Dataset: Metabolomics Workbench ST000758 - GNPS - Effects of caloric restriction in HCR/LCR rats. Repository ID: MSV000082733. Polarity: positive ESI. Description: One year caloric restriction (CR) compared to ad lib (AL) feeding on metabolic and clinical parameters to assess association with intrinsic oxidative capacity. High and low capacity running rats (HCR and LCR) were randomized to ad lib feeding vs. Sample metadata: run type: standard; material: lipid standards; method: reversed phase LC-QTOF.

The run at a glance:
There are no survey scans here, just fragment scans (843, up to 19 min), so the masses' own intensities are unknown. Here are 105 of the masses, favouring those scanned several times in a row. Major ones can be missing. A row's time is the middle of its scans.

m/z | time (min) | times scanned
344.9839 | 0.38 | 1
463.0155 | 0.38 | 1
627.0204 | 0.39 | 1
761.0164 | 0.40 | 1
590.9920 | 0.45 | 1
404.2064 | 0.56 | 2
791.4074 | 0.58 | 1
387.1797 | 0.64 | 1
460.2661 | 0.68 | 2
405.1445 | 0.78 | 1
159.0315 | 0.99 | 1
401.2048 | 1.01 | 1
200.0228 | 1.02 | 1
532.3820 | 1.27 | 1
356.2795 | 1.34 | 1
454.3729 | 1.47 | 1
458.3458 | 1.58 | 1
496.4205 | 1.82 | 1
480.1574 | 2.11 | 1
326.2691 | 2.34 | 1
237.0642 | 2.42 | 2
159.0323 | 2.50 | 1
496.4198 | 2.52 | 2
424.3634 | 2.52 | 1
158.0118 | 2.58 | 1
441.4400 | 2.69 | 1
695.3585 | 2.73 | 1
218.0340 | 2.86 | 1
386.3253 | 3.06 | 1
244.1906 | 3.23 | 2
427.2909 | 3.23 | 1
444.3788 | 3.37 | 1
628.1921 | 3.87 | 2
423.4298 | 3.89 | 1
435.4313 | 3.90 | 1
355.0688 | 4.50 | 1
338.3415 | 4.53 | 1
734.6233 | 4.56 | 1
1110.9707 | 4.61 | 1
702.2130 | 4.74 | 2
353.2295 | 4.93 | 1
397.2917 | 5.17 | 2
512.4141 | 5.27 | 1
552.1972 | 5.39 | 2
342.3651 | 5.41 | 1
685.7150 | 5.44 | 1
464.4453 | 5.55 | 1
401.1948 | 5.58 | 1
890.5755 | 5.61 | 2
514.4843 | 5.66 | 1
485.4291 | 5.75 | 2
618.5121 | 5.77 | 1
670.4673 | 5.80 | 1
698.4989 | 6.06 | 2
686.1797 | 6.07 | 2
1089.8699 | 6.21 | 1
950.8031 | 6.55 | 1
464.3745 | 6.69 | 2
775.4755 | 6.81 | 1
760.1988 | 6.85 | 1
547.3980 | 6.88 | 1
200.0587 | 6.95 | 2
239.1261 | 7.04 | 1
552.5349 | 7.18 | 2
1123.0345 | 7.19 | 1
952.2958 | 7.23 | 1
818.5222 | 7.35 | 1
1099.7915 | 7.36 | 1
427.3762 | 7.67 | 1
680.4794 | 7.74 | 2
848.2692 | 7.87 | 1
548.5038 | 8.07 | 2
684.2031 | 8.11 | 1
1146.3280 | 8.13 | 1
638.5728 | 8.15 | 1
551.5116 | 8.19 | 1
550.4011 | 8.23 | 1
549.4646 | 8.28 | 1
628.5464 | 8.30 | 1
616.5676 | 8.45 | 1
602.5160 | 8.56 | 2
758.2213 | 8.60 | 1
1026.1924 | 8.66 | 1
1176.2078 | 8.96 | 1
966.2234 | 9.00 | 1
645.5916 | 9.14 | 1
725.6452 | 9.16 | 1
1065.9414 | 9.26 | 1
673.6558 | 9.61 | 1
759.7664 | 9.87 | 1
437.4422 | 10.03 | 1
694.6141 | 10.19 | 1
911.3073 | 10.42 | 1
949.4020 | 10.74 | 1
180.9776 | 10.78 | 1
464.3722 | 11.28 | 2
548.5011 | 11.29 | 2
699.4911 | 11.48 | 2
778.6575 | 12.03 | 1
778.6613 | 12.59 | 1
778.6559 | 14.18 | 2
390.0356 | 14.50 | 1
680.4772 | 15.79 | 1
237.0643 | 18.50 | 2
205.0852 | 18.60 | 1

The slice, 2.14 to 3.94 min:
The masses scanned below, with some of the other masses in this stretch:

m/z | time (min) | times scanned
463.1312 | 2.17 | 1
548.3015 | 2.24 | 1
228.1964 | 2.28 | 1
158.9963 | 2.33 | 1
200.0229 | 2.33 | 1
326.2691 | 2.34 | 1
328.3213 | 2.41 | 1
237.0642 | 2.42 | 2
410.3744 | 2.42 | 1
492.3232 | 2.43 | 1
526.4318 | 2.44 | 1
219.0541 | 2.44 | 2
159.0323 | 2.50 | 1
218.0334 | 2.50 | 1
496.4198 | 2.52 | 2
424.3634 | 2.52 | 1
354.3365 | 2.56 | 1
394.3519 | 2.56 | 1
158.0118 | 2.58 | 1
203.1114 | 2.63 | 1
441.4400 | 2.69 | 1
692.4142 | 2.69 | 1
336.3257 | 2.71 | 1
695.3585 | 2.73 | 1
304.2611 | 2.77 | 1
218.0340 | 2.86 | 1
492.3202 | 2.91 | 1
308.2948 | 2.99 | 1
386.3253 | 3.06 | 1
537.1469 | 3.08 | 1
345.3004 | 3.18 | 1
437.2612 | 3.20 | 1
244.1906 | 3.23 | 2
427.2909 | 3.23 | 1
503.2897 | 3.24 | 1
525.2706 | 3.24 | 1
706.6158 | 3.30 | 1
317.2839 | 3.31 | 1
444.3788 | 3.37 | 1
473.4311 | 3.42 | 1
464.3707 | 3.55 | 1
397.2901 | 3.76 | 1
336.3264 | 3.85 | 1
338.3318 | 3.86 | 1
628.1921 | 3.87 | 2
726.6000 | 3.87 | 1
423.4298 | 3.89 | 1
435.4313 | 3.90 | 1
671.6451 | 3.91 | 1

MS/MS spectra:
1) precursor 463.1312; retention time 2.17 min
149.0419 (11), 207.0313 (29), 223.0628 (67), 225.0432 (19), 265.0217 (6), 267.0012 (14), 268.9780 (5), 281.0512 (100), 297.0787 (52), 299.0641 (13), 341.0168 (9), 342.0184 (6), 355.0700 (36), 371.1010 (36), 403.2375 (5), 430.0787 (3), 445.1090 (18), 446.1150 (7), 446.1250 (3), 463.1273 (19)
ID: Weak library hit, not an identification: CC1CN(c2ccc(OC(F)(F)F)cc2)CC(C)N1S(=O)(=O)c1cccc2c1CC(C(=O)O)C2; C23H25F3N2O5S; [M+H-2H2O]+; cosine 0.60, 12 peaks. Formula: undetermined.

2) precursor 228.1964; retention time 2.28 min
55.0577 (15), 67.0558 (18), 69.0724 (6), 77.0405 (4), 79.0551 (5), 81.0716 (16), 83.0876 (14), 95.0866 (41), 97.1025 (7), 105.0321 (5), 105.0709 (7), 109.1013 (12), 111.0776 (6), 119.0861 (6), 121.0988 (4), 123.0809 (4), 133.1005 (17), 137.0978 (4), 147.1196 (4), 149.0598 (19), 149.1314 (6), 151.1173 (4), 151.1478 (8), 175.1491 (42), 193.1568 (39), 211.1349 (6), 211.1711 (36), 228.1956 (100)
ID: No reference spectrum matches. Formula: undetermined. Precursor loses NH3 to 211.1711. By mass alone: 151.1478 C11H19+, 109.1013 C8H13+.

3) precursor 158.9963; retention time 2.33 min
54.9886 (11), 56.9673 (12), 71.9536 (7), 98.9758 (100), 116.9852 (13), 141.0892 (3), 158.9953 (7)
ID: Reads as inorganic or metal-containing ion. Confidence 0.80.

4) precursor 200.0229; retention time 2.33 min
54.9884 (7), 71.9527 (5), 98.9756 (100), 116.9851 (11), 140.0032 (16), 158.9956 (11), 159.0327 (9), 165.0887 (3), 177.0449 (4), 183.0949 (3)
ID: Reads as calcium adduct ion (CaC6H10NO4+). Confidence 0.80.

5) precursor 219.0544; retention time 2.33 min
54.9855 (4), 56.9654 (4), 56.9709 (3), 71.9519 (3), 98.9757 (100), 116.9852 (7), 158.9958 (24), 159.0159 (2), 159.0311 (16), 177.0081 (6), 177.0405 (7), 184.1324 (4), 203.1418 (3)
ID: Reads as metal adduct ion. Confidence 0.60.

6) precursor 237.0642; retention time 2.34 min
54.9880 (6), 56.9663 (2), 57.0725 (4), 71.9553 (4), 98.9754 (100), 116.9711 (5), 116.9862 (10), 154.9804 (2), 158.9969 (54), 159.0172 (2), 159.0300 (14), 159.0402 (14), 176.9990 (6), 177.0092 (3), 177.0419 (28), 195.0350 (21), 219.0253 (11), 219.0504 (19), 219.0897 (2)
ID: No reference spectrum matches. Candidate ion formulas, none certain: C6H13N4O4S+ 0.11.

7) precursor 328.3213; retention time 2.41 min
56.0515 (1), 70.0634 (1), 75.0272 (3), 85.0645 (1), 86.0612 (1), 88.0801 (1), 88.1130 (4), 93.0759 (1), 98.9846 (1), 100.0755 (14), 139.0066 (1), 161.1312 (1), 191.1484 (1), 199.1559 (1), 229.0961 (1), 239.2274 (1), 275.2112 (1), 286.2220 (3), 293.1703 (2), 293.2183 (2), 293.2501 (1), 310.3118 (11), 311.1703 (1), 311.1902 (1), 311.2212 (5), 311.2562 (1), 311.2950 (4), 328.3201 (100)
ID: The ion is C20H42NO2+. Confidence 0.99.
Peak assignments:
85.0645: C5H9O+
88.1130: C5H14N+
100.0755: C5H10NO+
310.3118: C20H40NO+ (loss of H2O)
311.2950: C20H39O2+ (loss of NH3)
328.3201: C20H42NO2+ precursor

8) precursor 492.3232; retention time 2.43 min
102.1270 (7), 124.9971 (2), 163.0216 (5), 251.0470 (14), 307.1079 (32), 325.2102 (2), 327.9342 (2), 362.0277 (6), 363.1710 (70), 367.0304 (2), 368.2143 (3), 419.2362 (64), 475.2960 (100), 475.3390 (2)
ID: Likely formula C28H43O4P ([M+NH4]+, ion C28H47NO4P+). Confidence 0.93. Class: Organic phosphoric acids and derivatives.
Possible structures for C28H43O4P [M+NH4]+ (probability):
bis(2,4-ditert-butylphenyl) hydrogen phosphate, CC(C)(C)c1ccc(OP(=O)(O)Oc2ccc(C(C)(C)C)cc2C(C)(C)C)c(C(C)(C)C)c1 0.62
not listed 0.38
Peak assignments:
251.0470: C12H12O4P+
307.1079: C16H20O4P+
363.1710: C20H28O4P+
419.2362: C24H36O4P+ (loss of C4H11N)
475.2960: C28H44O4P+ (loss of NH3)

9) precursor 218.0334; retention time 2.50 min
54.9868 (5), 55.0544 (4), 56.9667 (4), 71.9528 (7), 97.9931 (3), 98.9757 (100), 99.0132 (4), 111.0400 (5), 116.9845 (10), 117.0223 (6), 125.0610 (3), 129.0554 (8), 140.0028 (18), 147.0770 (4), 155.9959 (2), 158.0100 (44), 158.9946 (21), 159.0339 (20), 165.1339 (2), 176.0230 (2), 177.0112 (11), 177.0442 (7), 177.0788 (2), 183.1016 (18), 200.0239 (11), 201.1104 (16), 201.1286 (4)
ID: Reads as calcium adduct ion (CaC6H12NO5+). Confidence 0.62.

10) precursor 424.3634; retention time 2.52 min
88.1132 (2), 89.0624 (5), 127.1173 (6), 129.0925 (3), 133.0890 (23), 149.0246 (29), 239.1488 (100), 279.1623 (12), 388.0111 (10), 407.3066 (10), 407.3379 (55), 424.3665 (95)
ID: Tentative composition C22H50NO6+. This scan alone may not settle the call. Confidence 0.86.
Peak assignments:
239.1488: C10H23O6+
407.3379: C22H47O6+ (loss of NH3)
424.3665: C22H50NO6+ precursor

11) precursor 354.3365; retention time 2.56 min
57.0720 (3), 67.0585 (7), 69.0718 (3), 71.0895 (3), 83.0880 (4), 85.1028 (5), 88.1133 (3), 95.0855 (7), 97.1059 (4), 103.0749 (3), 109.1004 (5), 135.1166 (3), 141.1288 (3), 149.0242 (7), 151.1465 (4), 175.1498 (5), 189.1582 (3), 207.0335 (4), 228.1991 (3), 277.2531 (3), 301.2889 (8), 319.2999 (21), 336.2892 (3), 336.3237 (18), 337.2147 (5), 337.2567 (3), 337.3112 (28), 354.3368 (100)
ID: The ion is C22H44NO2+. Confidence 0.99.
Peak assignments:
95.0855: C7H11+
103.0749: C5H11O2+
109.1004: C8H13+
135.1166: C10H15+
277.2531: C19H33O+
301.2889: C22H37+ (loss of 2 H2O + NH3)
319.2999: C22H39O+ (loss of H2O + NH3)
337.3112: C22H41O2+ (loss of NH3)
354.3368: C22H44NO2+ precursor

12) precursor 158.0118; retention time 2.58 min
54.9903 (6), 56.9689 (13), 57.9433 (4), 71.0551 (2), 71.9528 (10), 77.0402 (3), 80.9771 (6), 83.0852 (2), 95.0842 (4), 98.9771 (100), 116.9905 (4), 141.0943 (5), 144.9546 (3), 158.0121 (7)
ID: Reads as inorganic or metal-containing ion. Confidence 0.80.

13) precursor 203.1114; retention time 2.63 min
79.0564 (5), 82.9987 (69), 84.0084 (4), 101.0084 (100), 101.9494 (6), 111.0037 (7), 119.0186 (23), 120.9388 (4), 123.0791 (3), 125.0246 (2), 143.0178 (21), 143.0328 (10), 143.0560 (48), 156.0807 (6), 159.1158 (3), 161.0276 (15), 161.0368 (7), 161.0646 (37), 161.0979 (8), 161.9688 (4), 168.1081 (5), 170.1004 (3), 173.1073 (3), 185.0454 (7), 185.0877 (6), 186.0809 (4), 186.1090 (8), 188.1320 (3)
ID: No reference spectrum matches. Formula: undetermined. Precursor loses C3H6 to 161.0646.

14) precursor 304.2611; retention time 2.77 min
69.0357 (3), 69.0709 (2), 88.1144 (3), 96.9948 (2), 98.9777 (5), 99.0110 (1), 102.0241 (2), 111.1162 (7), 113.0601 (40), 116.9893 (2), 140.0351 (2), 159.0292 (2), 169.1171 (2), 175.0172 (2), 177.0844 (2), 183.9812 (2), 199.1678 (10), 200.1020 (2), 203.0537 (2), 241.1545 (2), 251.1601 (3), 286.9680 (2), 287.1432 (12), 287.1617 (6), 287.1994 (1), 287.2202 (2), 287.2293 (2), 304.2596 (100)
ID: The ion is C18H35NNaO+. Another ion of the same compound would help confirm this.

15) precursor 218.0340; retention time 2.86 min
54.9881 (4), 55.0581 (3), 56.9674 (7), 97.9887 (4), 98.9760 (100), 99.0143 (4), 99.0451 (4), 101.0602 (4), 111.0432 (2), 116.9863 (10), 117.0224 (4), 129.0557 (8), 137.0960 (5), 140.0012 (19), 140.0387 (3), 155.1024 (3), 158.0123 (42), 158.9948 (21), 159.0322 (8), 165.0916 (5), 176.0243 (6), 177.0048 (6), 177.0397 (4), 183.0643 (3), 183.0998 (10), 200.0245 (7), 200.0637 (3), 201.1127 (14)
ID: Reads as calcium adduct ion (CaC6H12NO5+). Confidence 0.62.

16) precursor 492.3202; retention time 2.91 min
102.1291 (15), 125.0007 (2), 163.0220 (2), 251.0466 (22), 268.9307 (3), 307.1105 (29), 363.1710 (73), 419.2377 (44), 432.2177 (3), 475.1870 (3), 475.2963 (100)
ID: Likely formula C28H43O4P ([M+NH4]+, ion C28H47NO4P+). Confidence 0.93.
Possible structures for C28H43O4P [M+NH4]+ (probability):
bis(2,4-ditert-butylphenyl) hydrogen phosphate, CC(C)(C)c1ccc(OP(=O)(O)Oc2ccc(C(C)(C)C)cc2C(C)(C)C)c(C(C)(C)C)c1 0.62
not listed 0.38
Peak assignments:
251.0466: C12H12O4P+
307.1105: C16H20O4P+
363.1710: C20H28O4P+
475.2963: C28H44O4P+ (loss of NH3)

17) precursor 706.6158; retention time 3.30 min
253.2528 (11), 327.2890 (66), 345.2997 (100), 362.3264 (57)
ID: Tentative composition C40H84NO8+. Another ion of the same compound would help confirm this. Confidence 0.53.
Peak assignments:
253.2528: C17H33O+
327.2890: C20H39O3+
345.2997: C20H41O4+
362.3264: C20H44NO4+

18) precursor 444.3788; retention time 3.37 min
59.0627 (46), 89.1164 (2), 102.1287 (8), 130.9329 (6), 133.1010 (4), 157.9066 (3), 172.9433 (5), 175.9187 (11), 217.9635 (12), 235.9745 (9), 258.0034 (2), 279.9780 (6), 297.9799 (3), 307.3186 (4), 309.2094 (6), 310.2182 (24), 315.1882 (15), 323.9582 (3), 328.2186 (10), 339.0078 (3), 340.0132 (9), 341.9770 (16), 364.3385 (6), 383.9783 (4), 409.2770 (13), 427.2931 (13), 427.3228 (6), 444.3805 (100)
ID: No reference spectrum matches. Formula: undetermined. By mass alone: 133.1010 C10H13+, 102.1287 C6H16N+.

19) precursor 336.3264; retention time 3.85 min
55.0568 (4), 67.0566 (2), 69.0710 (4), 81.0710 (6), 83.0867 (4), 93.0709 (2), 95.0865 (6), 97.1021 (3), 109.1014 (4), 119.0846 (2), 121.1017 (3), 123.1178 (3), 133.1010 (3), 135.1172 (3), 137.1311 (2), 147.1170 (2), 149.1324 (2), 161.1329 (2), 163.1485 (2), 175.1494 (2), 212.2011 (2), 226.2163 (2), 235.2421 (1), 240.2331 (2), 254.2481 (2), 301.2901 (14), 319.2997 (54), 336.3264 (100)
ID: The ion is C22H42NO+. Confidence 0.99.
Peak assignments:
95.0865: C7H11+
97.1021: C7H13+
109.1014: C8H13+
121.1017: C9H13+
123.1178: C9H15+
133.1010: C10H13+
135.1172: C10H15+
147.1170: C11H15+
149.1324: C11H17+
301.2901: C22H37+ (loss of H2O + NH3)
319.2997: C22H39O+ (loss of NH3)
336.3264: C22H42NO+ precursor

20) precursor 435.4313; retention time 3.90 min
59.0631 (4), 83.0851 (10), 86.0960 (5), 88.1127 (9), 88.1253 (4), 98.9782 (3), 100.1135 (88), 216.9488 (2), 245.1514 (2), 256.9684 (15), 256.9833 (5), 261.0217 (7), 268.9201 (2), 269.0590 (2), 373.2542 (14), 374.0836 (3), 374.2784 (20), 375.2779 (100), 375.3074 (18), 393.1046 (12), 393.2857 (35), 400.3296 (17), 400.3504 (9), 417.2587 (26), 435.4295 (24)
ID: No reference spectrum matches. Formula: undetermined. By mass alone: 88.1127 C5H14N+, 86.0960 C5H12N+, 83.0851 C6H11+.

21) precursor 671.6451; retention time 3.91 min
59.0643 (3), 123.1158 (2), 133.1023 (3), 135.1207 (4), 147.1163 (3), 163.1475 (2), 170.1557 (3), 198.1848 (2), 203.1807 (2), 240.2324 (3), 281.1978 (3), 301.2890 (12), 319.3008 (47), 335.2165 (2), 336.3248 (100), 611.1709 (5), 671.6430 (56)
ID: The ion is C44H83N2O2+. Confidence 0.98.
Peak assignments:
301.2890: C22H37+
319.3008: C22H39O+
336.3248: C22H42NO+
671.6430: C44H83N2O2+ precursor

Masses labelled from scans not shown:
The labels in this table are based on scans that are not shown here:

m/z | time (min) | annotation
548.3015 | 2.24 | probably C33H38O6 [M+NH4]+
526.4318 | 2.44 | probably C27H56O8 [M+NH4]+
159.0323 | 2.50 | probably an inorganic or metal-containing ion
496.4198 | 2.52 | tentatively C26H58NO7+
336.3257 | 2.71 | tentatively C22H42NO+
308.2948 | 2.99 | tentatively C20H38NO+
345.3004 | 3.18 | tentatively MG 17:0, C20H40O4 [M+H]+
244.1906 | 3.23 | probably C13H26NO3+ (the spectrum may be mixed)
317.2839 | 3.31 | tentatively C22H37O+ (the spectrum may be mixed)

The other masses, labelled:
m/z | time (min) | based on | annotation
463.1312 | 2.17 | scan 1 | unknown
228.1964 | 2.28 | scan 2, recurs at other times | unknown (perhaps background, or a peak's tail)
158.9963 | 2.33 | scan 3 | probably an inorganic or metal-containing ion
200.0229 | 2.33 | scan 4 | probably a calcium adduct ion
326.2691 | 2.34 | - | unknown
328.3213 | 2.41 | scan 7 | C20H42NO2+
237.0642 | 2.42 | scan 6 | unknown
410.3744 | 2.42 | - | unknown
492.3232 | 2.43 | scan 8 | probably C28H43O4P [M+NH4]+
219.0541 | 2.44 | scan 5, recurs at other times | probably a metal adduct ion (perhaps background, or a peak's tail)
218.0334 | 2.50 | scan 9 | probably a calcium adduct ion
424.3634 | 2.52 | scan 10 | tentatively C22H50NO6+
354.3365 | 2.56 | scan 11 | C22H44NO2+
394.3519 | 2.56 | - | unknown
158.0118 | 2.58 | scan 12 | probably an inorganic or metal-containing ion
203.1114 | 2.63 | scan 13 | unknown
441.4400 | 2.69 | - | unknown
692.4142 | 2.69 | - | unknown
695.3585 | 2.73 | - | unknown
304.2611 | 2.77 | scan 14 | probably C18H35NNaO+
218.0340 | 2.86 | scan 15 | probably a calcium adduct ion
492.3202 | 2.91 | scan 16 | probably C28H43O4P [M+NH4]+
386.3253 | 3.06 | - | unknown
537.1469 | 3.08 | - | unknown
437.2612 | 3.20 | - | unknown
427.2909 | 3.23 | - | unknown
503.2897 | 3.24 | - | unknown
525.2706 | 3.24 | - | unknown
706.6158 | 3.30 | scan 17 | tentatively C40H84NO8+
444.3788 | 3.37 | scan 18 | unknown
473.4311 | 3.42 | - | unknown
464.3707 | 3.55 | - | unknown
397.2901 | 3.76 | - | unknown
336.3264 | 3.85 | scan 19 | C22H42NO+
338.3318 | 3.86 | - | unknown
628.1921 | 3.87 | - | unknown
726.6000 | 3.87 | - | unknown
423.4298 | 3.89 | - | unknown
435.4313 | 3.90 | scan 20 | unknown
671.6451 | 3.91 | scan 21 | C44H83N2O2+